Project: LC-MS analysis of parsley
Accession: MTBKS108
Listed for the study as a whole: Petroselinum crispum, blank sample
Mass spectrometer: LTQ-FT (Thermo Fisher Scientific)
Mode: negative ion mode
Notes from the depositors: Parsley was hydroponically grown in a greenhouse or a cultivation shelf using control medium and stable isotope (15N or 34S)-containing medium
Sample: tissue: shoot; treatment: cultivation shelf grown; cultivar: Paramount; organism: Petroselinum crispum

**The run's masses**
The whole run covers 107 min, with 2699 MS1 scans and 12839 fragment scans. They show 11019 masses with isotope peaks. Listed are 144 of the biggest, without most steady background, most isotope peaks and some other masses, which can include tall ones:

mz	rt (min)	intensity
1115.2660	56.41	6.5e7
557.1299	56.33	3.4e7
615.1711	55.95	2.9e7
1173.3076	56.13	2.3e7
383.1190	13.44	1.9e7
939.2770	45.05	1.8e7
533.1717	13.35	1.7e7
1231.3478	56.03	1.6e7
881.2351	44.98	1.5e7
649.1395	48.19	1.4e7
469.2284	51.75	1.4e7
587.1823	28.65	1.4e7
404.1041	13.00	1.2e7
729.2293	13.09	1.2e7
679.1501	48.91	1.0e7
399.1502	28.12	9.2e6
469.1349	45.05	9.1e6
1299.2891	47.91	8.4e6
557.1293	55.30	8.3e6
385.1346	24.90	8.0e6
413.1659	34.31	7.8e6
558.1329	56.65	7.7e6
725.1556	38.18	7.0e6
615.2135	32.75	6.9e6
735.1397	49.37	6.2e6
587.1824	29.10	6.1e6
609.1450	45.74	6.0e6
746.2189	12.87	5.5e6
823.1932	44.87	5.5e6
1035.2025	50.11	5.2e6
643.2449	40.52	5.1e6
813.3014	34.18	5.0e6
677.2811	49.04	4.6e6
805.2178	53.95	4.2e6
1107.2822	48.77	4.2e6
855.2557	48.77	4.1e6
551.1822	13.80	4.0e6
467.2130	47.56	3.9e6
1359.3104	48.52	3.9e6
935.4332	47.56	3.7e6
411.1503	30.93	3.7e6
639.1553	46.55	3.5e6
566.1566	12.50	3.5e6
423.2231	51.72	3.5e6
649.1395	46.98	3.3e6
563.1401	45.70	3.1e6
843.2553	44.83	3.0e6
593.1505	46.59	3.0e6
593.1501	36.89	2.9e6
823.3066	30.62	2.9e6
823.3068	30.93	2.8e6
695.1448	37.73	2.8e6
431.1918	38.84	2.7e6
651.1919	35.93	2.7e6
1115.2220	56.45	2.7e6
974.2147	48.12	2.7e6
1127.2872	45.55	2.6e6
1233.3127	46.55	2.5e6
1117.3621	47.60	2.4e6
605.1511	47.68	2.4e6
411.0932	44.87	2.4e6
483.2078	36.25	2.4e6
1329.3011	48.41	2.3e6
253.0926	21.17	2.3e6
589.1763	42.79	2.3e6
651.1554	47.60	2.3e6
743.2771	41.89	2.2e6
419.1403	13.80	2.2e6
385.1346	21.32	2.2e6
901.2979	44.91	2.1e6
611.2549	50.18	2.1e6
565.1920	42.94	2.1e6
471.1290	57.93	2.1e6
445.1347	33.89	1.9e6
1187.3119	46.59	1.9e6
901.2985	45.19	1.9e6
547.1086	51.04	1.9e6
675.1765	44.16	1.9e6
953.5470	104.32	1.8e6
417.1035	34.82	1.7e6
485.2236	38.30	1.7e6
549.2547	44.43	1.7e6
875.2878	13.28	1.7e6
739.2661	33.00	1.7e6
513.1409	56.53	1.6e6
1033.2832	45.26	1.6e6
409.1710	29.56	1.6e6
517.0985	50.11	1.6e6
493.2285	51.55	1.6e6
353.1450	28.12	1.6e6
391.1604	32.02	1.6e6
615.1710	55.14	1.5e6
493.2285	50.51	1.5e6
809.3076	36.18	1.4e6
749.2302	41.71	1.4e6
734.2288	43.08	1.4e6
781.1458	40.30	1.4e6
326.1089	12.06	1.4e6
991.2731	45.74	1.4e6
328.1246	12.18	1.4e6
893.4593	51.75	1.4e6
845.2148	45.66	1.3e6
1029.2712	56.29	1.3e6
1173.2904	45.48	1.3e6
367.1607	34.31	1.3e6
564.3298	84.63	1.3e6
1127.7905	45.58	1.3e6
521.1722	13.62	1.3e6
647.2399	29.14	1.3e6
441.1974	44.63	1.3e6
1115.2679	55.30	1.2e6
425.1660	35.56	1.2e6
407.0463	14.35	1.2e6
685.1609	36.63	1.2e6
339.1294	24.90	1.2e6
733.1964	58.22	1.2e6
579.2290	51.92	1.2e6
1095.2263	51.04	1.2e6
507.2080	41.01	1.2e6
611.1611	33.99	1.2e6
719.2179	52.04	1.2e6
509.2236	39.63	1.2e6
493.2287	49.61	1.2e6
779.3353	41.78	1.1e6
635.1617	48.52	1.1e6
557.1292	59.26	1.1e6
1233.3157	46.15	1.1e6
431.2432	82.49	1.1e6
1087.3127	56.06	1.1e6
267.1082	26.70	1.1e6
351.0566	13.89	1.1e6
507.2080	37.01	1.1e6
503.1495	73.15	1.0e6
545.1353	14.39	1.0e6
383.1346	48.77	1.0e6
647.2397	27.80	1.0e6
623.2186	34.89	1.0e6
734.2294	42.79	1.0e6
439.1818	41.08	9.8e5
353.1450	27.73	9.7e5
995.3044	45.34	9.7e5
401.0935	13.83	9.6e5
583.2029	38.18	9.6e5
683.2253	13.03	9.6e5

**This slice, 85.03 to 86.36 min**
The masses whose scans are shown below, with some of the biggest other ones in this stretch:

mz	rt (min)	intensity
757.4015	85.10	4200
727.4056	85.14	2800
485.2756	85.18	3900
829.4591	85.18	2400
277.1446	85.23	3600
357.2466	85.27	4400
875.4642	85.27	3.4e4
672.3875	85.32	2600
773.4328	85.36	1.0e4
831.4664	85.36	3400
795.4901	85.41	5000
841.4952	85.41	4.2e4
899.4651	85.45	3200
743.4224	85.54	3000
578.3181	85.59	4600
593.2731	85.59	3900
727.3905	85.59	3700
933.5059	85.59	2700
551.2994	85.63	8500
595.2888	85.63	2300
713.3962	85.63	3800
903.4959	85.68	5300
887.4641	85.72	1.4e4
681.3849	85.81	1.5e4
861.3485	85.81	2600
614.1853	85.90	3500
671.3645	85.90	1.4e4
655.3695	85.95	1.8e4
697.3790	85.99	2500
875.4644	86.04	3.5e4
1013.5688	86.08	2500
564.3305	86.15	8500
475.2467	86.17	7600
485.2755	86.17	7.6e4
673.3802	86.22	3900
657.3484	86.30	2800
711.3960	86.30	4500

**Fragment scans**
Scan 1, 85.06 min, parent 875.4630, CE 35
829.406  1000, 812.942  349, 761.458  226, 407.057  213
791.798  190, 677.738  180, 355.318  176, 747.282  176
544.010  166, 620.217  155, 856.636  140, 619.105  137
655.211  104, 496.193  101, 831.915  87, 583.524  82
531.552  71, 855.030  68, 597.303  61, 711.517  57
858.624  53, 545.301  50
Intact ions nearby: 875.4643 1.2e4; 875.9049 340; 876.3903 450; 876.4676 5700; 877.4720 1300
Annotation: Composition C43H71O18-; not identified further. A better scan would help confirm this. Some main peaks are unassigned, so the spectrum may be mixed.

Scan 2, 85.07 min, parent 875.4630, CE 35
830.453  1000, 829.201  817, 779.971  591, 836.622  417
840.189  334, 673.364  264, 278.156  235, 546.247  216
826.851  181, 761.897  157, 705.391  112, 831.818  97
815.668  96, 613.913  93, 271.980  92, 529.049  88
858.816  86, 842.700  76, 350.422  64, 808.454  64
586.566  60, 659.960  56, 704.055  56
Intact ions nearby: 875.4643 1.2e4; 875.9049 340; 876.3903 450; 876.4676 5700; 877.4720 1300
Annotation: Composition C43H71O18-; not identified further. A better scan would help confirm this. Some main peaks are unassigned, so the spectrum may be mixed.

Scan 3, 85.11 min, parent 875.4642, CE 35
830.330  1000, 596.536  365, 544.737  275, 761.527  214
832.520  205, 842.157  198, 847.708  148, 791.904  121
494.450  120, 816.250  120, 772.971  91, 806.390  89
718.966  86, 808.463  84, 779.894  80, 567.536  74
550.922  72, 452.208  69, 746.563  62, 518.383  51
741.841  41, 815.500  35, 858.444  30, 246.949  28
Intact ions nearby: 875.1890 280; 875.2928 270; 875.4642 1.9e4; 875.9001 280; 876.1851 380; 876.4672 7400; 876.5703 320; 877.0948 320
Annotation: Composition C43H71O18-; not identified further. A better scan would help confirm this. Some main peaks are unassigned, so the spectrum may be mixed.

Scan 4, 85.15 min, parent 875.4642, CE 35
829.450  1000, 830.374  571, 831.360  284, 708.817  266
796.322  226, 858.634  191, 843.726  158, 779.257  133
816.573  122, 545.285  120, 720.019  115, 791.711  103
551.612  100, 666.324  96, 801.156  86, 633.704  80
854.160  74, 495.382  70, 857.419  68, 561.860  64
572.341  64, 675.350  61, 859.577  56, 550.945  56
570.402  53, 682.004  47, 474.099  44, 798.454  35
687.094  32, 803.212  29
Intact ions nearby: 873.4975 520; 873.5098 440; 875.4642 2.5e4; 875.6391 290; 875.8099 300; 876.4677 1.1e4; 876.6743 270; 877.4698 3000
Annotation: Tentative composition C43H71O18-. Some main peaks are unassigned, so the spectrum may be mixed.

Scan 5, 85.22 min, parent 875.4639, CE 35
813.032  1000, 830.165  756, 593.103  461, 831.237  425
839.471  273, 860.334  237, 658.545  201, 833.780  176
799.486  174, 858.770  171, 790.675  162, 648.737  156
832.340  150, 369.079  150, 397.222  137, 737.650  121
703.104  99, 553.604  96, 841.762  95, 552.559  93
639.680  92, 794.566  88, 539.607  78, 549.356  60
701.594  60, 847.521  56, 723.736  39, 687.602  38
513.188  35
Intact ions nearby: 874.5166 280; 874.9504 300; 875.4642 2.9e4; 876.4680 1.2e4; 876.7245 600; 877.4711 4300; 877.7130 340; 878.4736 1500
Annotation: Tentative composition C43H71O18-. Some main peaks are unassigned, so the spectrum may be mixed.

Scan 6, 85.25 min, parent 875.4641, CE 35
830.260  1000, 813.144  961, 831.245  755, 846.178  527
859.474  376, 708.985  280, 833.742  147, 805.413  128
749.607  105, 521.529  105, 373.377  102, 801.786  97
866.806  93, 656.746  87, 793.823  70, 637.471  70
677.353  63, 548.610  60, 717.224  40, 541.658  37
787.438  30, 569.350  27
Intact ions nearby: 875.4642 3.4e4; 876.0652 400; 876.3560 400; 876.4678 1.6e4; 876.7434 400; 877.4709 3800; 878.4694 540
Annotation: Composition C43H71O18-; not identified further. A better scan would help confirm this. Some main peaks are unassigned, so the spectrum may be mixed.

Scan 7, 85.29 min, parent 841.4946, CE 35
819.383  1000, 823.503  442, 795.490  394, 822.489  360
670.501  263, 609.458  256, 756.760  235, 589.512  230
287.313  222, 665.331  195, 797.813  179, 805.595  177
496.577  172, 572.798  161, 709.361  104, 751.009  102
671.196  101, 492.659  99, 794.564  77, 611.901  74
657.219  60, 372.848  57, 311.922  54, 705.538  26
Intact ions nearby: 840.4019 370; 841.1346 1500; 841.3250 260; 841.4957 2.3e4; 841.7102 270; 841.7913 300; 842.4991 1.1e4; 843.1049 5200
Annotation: Tentative composition C44H73O15-. Some main peaks are unassigned, so the spectrum may be mixed.

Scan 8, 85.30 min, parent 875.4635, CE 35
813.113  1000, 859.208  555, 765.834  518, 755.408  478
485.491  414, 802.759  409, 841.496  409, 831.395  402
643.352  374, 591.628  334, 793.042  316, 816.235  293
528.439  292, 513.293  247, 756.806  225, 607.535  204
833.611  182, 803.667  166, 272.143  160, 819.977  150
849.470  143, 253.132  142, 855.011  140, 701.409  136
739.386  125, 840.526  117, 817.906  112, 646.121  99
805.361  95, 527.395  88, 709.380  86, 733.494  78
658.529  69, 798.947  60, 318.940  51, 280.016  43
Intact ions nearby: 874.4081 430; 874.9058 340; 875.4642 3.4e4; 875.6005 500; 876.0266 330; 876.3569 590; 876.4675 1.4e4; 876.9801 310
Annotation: Tentative composition C43H71O18-. A better scan would help confirm this. Some main peaks are unassigned, so the spectrum may be mixed.

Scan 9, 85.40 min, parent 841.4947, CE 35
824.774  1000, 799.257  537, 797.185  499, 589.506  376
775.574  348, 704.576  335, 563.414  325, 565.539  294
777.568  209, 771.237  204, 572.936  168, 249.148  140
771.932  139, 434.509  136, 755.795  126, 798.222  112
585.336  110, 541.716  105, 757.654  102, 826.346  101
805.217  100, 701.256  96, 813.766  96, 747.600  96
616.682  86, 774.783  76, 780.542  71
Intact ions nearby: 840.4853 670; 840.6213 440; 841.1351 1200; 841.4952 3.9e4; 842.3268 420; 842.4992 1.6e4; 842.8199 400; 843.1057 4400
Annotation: Tentative composition C44H73O15-. Some main peaks are unassigned, so the spectrum may be mixed.

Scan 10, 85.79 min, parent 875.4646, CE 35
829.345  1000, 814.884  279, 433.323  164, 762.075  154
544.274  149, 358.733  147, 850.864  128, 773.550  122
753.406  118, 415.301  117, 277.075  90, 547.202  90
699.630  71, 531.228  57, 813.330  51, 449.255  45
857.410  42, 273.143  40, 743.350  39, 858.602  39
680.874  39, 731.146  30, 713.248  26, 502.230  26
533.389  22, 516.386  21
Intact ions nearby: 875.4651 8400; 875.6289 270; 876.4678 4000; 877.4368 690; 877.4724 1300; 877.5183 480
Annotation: Tentative composition C43H71O18-. Some main peaks are unassigned, so the spectrum may be mixed.

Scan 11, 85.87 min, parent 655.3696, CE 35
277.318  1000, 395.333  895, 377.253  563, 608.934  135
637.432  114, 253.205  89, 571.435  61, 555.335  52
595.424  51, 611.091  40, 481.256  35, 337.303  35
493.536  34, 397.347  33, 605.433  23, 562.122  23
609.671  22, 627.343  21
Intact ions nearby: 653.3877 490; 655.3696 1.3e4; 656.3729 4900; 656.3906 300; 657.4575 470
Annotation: Tentative composition C34H55O12-.
Annotated peaks:
- 555.335: C33H47O7-
- 395.333: C28H43O-
- 377.253: C19H37O7-

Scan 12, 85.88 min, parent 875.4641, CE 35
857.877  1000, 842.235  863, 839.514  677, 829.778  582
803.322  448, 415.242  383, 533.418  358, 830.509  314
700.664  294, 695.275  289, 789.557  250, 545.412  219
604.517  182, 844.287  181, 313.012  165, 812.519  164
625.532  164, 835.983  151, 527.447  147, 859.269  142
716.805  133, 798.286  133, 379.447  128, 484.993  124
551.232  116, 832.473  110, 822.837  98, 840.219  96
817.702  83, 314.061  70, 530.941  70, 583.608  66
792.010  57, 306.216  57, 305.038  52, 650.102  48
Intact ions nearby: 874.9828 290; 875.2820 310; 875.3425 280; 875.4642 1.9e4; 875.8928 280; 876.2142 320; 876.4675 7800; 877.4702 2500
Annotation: Tentative composition C43H71O18-. Some main peaks are unassigned, so the spectrum may be mixed.

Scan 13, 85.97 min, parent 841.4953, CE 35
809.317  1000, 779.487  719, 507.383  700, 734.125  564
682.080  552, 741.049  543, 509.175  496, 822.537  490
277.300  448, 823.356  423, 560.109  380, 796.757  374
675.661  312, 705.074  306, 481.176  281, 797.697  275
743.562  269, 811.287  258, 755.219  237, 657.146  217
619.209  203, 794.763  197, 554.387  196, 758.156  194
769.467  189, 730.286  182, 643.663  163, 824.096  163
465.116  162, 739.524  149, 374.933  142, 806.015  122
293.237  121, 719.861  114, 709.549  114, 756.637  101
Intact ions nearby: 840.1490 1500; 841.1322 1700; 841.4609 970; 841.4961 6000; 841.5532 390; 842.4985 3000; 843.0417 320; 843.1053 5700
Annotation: Tentative composition C44H73O15-. Some main peaks are unassigned, so the spectrum may be mixed.

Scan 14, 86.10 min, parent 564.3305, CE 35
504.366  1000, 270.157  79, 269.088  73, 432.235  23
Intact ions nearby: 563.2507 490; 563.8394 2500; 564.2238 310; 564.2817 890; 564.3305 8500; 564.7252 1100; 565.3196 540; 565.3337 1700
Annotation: Tentative composition C27H51NO9P-. A better scan would help confirm this. Some main peaks are unassigned, so the spectrum may be mixed.

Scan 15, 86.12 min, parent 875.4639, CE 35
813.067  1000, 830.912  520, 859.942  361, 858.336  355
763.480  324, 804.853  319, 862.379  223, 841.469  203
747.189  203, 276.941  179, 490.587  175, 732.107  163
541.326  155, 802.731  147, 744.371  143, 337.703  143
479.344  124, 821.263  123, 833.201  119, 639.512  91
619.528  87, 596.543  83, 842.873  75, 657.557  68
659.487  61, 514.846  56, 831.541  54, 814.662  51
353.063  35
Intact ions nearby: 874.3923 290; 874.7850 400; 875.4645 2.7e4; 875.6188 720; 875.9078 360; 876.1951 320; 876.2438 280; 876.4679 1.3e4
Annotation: Tentative composition C43H71O18-. A better scan would help confirm this. Some main peaks are unassigned, so the spectrum may be mixed.

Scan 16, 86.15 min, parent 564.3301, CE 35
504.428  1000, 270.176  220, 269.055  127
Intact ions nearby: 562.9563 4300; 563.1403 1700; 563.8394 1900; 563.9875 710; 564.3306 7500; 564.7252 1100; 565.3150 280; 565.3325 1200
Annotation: Tentative composition C27H51NO9P-. A better scan would help confirm this. Some main peaks are unassigned, so the spectrum may be mixed.

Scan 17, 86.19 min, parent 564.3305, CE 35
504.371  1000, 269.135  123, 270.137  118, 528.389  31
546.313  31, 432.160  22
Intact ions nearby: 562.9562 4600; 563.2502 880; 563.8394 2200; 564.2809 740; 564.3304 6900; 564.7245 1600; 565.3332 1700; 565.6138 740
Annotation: Tentative composition C27H51NO9P-. A better scan would help confirm this. Some main peaks are unassigned, so the spectrum may be mixed.

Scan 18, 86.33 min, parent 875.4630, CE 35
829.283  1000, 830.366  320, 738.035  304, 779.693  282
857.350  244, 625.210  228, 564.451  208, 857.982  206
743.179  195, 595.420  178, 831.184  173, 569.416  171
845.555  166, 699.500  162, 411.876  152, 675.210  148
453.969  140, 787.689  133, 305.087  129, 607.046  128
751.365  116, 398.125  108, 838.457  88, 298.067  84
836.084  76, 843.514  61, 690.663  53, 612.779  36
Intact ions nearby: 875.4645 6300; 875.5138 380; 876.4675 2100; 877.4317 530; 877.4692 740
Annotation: Tentative composition C43H71O18-. A better scan would help confirm this. Some main peaks are unassigned, so the spectrum may be mixed.

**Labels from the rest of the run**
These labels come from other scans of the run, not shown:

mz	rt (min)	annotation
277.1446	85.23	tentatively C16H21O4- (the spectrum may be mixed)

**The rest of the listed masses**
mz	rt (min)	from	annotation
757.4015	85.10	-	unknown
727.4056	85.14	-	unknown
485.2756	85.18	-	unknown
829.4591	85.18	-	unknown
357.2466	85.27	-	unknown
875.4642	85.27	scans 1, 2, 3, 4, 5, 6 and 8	probably C43H71O18- (the spectrum may be mixed)
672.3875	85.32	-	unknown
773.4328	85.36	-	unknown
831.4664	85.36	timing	probably [M+Cl]- of the molecule that gives 841.4952 (tentatively C43H72O13)
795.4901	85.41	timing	probably [M-H]- of the molecule that gives 841.4952 (tentatively C43H72O13)
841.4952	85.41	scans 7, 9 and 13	tentatively C44H73O15- (the spectrum may be mixed), which with 795.4901 and 831.4664 fits [M+HCOO]- of C43H72O13
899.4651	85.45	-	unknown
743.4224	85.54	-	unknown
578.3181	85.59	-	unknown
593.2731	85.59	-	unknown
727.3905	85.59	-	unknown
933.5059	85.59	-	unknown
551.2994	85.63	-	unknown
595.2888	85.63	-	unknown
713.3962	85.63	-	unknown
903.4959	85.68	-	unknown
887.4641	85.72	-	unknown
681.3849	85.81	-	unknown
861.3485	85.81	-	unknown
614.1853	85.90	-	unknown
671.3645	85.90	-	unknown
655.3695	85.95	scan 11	tentatively C34H55O12-
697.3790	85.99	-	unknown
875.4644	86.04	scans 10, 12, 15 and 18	tentatively C43H71O18- (the spectrum may be mixed)
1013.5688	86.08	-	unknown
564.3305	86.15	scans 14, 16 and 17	tentatively C27H51NO9P- (the spectrum may be mixed)
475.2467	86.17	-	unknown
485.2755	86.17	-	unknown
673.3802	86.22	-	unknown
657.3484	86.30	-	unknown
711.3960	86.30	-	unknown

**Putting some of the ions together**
- At 85.41 min, 3 masses probably come from one molecule, C43H72O13: 841.4952 [M+HCOO]-, 795.4901 [M-H]- and 831.4664 [M+Cl]-.